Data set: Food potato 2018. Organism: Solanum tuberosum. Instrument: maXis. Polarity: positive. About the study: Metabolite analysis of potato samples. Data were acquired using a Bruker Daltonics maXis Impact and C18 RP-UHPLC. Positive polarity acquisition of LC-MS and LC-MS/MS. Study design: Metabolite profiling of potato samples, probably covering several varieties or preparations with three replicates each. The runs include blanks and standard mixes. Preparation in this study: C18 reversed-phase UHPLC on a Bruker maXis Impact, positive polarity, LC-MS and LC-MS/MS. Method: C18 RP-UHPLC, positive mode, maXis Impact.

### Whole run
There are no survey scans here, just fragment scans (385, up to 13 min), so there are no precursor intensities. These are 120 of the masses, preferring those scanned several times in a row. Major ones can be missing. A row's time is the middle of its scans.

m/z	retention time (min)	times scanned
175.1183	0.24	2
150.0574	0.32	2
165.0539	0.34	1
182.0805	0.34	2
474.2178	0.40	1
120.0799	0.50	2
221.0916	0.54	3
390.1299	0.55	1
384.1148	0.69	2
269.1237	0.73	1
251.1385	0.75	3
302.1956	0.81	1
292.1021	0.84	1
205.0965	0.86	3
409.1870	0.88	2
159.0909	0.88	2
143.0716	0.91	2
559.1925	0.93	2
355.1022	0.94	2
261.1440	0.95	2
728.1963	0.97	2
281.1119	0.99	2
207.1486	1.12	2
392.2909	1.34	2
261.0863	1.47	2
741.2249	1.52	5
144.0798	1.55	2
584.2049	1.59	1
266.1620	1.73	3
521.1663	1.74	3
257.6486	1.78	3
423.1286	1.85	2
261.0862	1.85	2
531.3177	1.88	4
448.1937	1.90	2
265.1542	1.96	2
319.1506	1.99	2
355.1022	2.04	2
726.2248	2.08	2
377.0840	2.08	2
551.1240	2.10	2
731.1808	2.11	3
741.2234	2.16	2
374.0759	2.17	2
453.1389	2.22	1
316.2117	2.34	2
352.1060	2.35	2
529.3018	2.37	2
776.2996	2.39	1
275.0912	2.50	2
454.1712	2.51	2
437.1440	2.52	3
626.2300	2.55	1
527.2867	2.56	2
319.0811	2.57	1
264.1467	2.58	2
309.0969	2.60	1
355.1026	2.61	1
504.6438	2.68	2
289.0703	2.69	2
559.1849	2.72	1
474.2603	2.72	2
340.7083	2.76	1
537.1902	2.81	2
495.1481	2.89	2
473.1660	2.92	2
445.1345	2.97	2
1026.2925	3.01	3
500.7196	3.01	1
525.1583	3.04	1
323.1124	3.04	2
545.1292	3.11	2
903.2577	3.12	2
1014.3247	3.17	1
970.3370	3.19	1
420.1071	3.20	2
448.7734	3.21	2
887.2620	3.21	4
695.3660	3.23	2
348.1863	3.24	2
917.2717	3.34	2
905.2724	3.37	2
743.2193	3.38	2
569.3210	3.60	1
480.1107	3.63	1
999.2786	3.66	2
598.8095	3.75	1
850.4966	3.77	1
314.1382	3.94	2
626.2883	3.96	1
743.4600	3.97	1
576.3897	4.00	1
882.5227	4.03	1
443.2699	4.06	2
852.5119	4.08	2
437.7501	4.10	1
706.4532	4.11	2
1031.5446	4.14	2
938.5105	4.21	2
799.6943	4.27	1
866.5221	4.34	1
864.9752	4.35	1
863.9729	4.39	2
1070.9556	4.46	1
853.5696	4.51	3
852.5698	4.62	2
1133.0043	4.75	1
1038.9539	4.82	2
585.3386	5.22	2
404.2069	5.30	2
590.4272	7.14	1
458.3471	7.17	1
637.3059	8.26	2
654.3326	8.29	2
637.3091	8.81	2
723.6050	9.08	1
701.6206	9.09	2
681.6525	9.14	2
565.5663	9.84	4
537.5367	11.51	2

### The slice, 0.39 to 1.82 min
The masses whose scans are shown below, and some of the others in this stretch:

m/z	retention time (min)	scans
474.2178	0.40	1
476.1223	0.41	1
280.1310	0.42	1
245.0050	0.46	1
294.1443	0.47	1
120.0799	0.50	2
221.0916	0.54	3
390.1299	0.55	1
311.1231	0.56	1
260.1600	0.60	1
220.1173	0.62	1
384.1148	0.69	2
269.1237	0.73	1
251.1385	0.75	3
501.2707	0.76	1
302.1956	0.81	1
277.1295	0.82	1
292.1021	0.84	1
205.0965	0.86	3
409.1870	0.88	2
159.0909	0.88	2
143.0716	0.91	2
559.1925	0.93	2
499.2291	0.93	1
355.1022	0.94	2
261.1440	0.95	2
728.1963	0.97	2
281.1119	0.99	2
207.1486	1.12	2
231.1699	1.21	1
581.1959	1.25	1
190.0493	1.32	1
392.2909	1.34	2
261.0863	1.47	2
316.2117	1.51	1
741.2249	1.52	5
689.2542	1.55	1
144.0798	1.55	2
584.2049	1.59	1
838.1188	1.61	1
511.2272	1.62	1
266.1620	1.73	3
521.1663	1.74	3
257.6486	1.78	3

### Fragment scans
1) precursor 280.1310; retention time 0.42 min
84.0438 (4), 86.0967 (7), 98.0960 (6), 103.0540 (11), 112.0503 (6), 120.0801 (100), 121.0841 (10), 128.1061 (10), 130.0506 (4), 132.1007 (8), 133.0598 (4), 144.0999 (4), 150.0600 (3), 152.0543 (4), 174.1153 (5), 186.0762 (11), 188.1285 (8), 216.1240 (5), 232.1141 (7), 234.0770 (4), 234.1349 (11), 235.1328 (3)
Formula candidates: C11H23NO5P+, score 0.20. By mass alone: 120.0801 C8H10N+, 103.0540 C8H7+, 98.0960 C6H12N+, 86.0967 C5H12N+. Possible markers: 120.0801 (phenylalanine immonium).

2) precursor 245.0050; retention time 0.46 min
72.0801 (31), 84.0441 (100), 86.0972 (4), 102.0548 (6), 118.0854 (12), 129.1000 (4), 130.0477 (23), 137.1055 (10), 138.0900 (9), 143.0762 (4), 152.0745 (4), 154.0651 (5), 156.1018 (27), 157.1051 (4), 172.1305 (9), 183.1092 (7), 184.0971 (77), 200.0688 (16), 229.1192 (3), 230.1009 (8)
By mass alone: 84.0441 C4H6NO+. Possible markers: 84.0441 (glutamate or glutamine fragment).

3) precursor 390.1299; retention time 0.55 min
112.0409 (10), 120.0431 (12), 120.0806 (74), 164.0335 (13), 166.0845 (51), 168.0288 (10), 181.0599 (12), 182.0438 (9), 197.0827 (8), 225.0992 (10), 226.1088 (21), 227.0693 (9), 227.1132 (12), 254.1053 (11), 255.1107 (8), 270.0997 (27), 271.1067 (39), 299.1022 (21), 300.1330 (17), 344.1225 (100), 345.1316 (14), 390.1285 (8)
Likely formula C18H19N3O7 ([M+H]+, ion C18H20N3O7+). Class: Carboxylic acids and derivatives.
Fragment ions:
- 390.1285 precursor
- 344.1225 C17H18N3O5+ (CH2O2 lost)
- 300.1330 C16H18N3O3+ (C2H2O4 lost)
- 299.1022 C16H15N2O4+ (C2H5NO3 lost)
- 271.1067 C15H15N2O3+
- 255.1107 C15H15N2O2+
- 227.0693 C14H11O3+
- 225.0992 C14H13N2O+
- 182.0438 C8H8NO4+
- 181.0599 C8H9N2O3+
- 168.0288 C7H6NO4+
- 166.0845 C9H12NO2+
- 164.0335 C8H6NO3+
- 120.0806 C8H10N+
- 120.0431 C7H6NO+

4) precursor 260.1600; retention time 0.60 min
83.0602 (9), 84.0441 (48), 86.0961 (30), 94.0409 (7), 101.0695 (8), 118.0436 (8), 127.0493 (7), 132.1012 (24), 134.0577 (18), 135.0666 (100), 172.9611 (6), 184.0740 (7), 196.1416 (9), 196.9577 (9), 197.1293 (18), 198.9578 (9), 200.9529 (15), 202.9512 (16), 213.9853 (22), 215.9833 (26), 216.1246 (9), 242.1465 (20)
Best ion formula, uncertain: C11H22N3O4+. The call may need more than this one scan.
Fragment ions:
- 242.1465 C11H20N3O3+ (H2O lost)
- 196.1416 C10H18N3O+ (CH2O2 + H2O lost)
- 132.1012 C6H14NO2+
- 127.0493 C5H7N2O2+
- 101.0695 C4H9N2O+
- 86.0961 C5H12N+
- 84.0441 C4H6NO+
- 83.0602 C4H7N2+

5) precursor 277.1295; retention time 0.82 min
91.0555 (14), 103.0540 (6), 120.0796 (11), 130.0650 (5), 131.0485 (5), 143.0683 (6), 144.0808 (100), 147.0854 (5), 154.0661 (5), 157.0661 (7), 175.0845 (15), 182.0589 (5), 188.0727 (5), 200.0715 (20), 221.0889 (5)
Formula candidates: C13H17N4O3+, score 0.31. By mass alone: 144.0808 C10H10N+, 103.0540 C8H7+.

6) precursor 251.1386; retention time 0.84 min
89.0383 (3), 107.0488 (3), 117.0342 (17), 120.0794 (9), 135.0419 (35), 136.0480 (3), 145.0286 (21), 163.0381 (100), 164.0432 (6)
Likely Caffeoyl putrescin, NCCCCNC(=O)C=Cc1ccc(O)c(O)c1 (C13H18N2O3, [M+H]+). Class: Cinnamic acids and derivatives.
Fragment ions:
- 163.0381 C9H7O3+ caffeoyl acylium
- 120.0794 C8H10N+
- 117.0342 C8H5O+
Structure candidates for C13H18N2O3 [M+H]+, most likely first:
- Caffeoyl putrescin, NCCCCNC(=O)C=Cc1ccc(O)c(O)c1 0.88
- something else 0.12

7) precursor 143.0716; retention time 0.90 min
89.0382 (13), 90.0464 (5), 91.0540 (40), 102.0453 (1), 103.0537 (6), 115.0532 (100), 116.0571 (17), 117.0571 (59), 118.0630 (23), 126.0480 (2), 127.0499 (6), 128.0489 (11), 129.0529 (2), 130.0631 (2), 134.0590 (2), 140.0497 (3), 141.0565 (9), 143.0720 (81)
By mass alone: 128.0489 C9H6N+, 103.0537 C8H7+, 91.0540 C7H7+, 89.0382 C7H5+. Possible markers: 91.0540 (benzyl or tropylium).

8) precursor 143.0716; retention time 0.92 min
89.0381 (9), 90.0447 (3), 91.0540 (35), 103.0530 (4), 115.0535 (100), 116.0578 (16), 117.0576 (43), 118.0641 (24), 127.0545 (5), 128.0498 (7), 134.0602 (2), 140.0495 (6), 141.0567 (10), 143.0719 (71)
By mass alone: 128.0498 C9H6N+, 115.0535 C9H7+, 91.0540 C7H7+, 89.0381 C7H5+. Possible markers: 91.0540 (benzyl or tropylium).

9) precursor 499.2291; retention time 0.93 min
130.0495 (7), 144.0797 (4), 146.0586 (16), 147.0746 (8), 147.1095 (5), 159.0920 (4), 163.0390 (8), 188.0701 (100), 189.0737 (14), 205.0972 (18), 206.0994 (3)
By mass alone: 147.0746 C5H11N2O3+, 130.0495 C5H8NO3+.

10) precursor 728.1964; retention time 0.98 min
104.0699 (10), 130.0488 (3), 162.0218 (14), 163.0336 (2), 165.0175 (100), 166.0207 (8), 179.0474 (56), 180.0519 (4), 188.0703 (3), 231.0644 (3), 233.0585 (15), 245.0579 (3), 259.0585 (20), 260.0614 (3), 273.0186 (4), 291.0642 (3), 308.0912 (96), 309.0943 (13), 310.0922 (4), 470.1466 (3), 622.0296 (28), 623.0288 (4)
Likely formula C30H37N3O16S ([M+H]+, ion C30H38N3O16S+). Class: Carboxylic acids and derivatives.
Fragment ions:
- 165.0175 C8H5O4+
- 162.0218 C5H8NO3S+
- 104.0699 C4H10NO2+

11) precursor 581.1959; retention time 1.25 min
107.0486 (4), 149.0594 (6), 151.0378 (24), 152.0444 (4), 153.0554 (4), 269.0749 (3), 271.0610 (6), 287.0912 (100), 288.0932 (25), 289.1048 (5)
Formula candidates: C26H33N2O13+, score 0.14.

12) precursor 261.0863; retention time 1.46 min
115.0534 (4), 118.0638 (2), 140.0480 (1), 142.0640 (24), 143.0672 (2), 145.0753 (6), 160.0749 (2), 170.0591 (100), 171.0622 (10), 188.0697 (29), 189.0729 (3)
[M+H]+ of C13H12N2O4; best candidate, uncertain: O=C(O)C1Cc2c([nH]c3ccccc23)C(C(=O)O)N1.
Fragment ions:
- 188.0697 C11H10NO2+ (C2H3NO2 lost)
- 170.0591 C11H8NO+ (C2H5NO3 lost)
- 145.0753 C9H9N2+
- 142.0640 C10H8N+
- 115.0534 C9H7+
Structure candidates for C13H12N2O4 [M+H]+, most likely first:
- O=C(O)C1Cc2c([nH]c3ccccc23)C(C(=O)O)N1 0.59
- something else 0.41

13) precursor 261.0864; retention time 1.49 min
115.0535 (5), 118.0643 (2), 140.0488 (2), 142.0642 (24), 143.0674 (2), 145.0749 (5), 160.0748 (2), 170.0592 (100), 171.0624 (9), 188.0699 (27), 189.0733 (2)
[M+H]+ of C13H12N2O4; best candidate, uncertain: O=C(O)C1Cc2c([nH]c3ccccc23)C(C(=O)O)N1.
Fragment ions:
- 188.0699 C11H10NO2+ (C2H3NO2 lost)
- 170.0592 C11H8NO+ (C2H5NO3 lost)
- 145.0749 C9H9N2+
- 142.0642 C10H8N+
- 115.0535 C9H7+
Structure candidates for C13H12N2O4 [M+H]+, most likely first:
- O=C(O)C1Cc2c([nH]c3ccccc23)C(C(=O)O)N1 0.59
- something else 0.41

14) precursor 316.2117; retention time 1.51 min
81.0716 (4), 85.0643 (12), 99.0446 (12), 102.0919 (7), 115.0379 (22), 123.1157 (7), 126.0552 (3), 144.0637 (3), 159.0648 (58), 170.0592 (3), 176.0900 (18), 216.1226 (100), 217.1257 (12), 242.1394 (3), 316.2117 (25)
[M+H]+ of C16H29NO5; best candidate, uncertain: COC(=O)CCC(=O)OCCN1C(C)(C)CC(O)CC1(C)C.
Fragment ions:
- 316.2117 precursor
- 216.1226 C10H18NO4+
- 176.0900 C7H14NO4+
- 159.0648 C7H11O4+
- 123.1157 C9H15+
- 115.0379 C5H7O3+
- 102.0919 C5H12NO+
- 99.0446 C5H7O2+
- 85.0643 C5H9O+
Structure candidates for C16H29NO5 [M+H]+, most likely first:
- COC(=O)CCC(=O)OCCN1C(C)(C)CC(O)CC1(C)C 0.65
- C=C(CC(=O)OC)OOCCN1C(C)(C)CC(O)CC1(C)C 0.06
- COC(=O)CCC(=O)OCCN1C(C)(C)CCC(O)C1(C)C 0.03
- something else 0.26

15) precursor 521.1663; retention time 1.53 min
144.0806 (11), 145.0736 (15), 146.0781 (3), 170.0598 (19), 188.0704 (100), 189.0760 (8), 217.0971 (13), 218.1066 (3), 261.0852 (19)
Best ion formula, uncertain: C26H25N4O8+.
Fragment ions:
- 261.0852 C13H13N2O4+
- 217.0971 C12H13N2O2+
- 188.0704 C11H10NO2+
- 170.0598 C11H8NO+
- 144.0806 C10H10N+

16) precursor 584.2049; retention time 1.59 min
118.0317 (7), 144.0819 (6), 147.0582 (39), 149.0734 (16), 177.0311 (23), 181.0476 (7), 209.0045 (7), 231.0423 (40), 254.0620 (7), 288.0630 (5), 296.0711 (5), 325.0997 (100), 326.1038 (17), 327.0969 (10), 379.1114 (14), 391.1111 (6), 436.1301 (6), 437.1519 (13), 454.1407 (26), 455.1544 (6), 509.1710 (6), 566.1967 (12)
Best ion formula, uncertain: C21H38N5O10S2+.
Fragment ions:
- 566.1967 C21H36N5O9S2+ (H2O lost)
- 509.1710 C19H33N4O8S2+ (C2H5NO2 lost)
- 181.0476 C9H9O4+
- 149.0734 C5H13N2OS+
- 147.0582 C5H11N2OS+
- 144.0819 C7H14NS+
- 118.0317 C4H8NOS+

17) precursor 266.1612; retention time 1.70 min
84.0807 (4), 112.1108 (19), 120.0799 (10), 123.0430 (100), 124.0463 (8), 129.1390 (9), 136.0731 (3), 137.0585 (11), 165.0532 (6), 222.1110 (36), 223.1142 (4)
Formula candidates: C12H20N5O2+, score 0.58. The first would be C12H19N5O2 as [M+H]+. If C12H20N5O2+: assigned ions: 137.0585 C8H9O2+, 129.1390 C7H17N2+, 123.0430 C7H7O2+, 120.0799 C8H10N+, 112.1108 C7H14N+, 84.0807 C5H10N+.

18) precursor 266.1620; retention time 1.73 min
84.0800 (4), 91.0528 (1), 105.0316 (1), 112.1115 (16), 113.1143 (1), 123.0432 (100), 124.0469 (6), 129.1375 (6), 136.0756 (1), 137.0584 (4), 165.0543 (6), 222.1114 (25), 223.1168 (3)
Formula candidates: C12H20N5O2+, score 0.12. By mass alone: 129.1375 C7H17N2+, 112.1115 C7H14N+.

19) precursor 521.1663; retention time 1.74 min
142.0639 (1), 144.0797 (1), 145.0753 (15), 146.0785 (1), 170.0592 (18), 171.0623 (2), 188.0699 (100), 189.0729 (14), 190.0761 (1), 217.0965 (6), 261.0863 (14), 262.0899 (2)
Best ion formula, uncertain: C26H25N4O8+.
Fragment ions:
- 261.0863 C13H13N2O4+
- 217.0965 C12H13N2O2+
- 188.0699 C11H10NO2+
- 170.0592 C11H8NO+
- 145.0753 C9H9N2+

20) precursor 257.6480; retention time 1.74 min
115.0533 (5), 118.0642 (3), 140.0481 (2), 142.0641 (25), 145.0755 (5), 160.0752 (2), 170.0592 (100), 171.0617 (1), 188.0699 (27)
No annotation.

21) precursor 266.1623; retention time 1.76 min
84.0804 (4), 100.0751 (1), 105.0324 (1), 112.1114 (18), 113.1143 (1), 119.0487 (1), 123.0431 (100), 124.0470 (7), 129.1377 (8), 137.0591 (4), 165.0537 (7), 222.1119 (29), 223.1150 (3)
By mass alone: 129.1377 C7H17N2+, 112.1114 C7H14N+.

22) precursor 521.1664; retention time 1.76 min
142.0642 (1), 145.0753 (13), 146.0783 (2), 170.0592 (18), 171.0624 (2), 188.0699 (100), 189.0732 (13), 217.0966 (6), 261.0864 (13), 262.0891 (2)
Best ion formula, uncertain: C26H25N4O8+.
Fragment ions:
- 261.0864 C13H13N2O4+
- 217.0966 C12H13N2O2+
- 188.0699 C11H10NO2+
- 170.0592 C11H8NO+
- 145.0753 C9H9N2+

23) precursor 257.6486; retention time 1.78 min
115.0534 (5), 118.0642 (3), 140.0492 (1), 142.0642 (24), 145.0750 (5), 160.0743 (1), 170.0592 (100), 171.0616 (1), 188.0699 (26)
Unknown.

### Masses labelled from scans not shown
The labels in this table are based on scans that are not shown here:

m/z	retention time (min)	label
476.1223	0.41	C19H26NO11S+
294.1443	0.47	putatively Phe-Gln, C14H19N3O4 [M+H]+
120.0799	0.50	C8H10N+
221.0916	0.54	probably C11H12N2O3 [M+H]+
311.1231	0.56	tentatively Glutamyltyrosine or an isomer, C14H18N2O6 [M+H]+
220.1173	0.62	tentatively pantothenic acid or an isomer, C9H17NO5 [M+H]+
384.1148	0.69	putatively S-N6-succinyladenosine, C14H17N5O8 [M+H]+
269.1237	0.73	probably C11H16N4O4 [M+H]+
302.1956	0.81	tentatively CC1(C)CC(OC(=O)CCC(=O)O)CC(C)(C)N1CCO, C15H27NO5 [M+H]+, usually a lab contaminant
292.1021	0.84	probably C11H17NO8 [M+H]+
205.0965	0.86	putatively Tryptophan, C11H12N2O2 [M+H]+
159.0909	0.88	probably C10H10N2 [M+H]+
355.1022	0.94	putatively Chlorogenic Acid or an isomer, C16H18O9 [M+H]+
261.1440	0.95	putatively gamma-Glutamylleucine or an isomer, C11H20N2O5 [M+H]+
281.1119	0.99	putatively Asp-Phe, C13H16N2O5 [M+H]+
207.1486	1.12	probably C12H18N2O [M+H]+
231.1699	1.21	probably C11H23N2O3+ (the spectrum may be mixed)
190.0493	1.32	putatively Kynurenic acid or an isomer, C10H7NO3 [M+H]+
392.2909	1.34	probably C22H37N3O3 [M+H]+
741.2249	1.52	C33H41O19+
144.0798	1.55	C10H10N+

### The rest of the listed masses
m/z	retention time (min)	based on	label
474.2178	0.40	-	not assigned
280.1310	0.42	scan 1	not assigned
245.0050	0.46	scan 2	not assigned
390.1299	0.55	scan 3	probably C18H19N3O7 [M+H]+
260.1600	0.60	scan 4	tentatively C11H22N3O4+
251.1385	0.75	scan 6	likely Caffeoyl putrescin, C13H18N2O3 [M+H]+
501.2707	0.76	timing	probably [2M+H]+ of the molecule that gives 251.1385 (likely Caffeoyl putrescin)
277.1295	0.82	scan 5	not assigned
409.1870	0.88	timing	probably [2M+H]+ of the molecule that gives 205.0965 (putatively Tryptophan)
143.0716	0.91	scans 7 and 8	not assigned
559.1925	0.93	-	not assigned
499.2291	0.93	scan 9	not assigned
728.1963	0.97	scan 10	probably C30H37N3O16S [M+H]+
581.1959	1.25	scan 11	not assigned
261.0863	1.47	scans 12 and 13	tentatively O=C(O)C1Cc2c([nH]c3ccccc23)C(C(=O)O)N1, C13H12N2O4 [M+H]+
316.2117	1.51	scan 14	tentatively COC(=O)CCC(=O)OCCN1C(C)(C)CC(O)CC1(C)C, C16H29NO5 [M+H]+, usually a lab contaminant
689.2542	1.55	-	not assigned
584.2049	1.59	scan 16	tentatively C21H38N5O10S2+
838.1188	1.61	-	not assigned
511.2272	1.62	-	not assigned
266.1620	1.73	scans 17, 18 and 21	not assigned
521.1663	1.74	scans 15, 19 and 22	tentatively C26H25N4O8+
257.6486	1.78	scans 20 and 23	not assigned

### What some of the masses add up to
- At 0.75 min, 2 masses probably come from one molecule, likely Caffeoyl putrescin (C13H18N2O3): 251.1385 [M+H]+ and 501.2707 [2M+H]+.
- At 0.86 min, 2 masses probably come from one molecule, putatively Tryptophan (C11H12N2O2): 205.0965 [M+H]+ and 409.1870 [2M+H]+.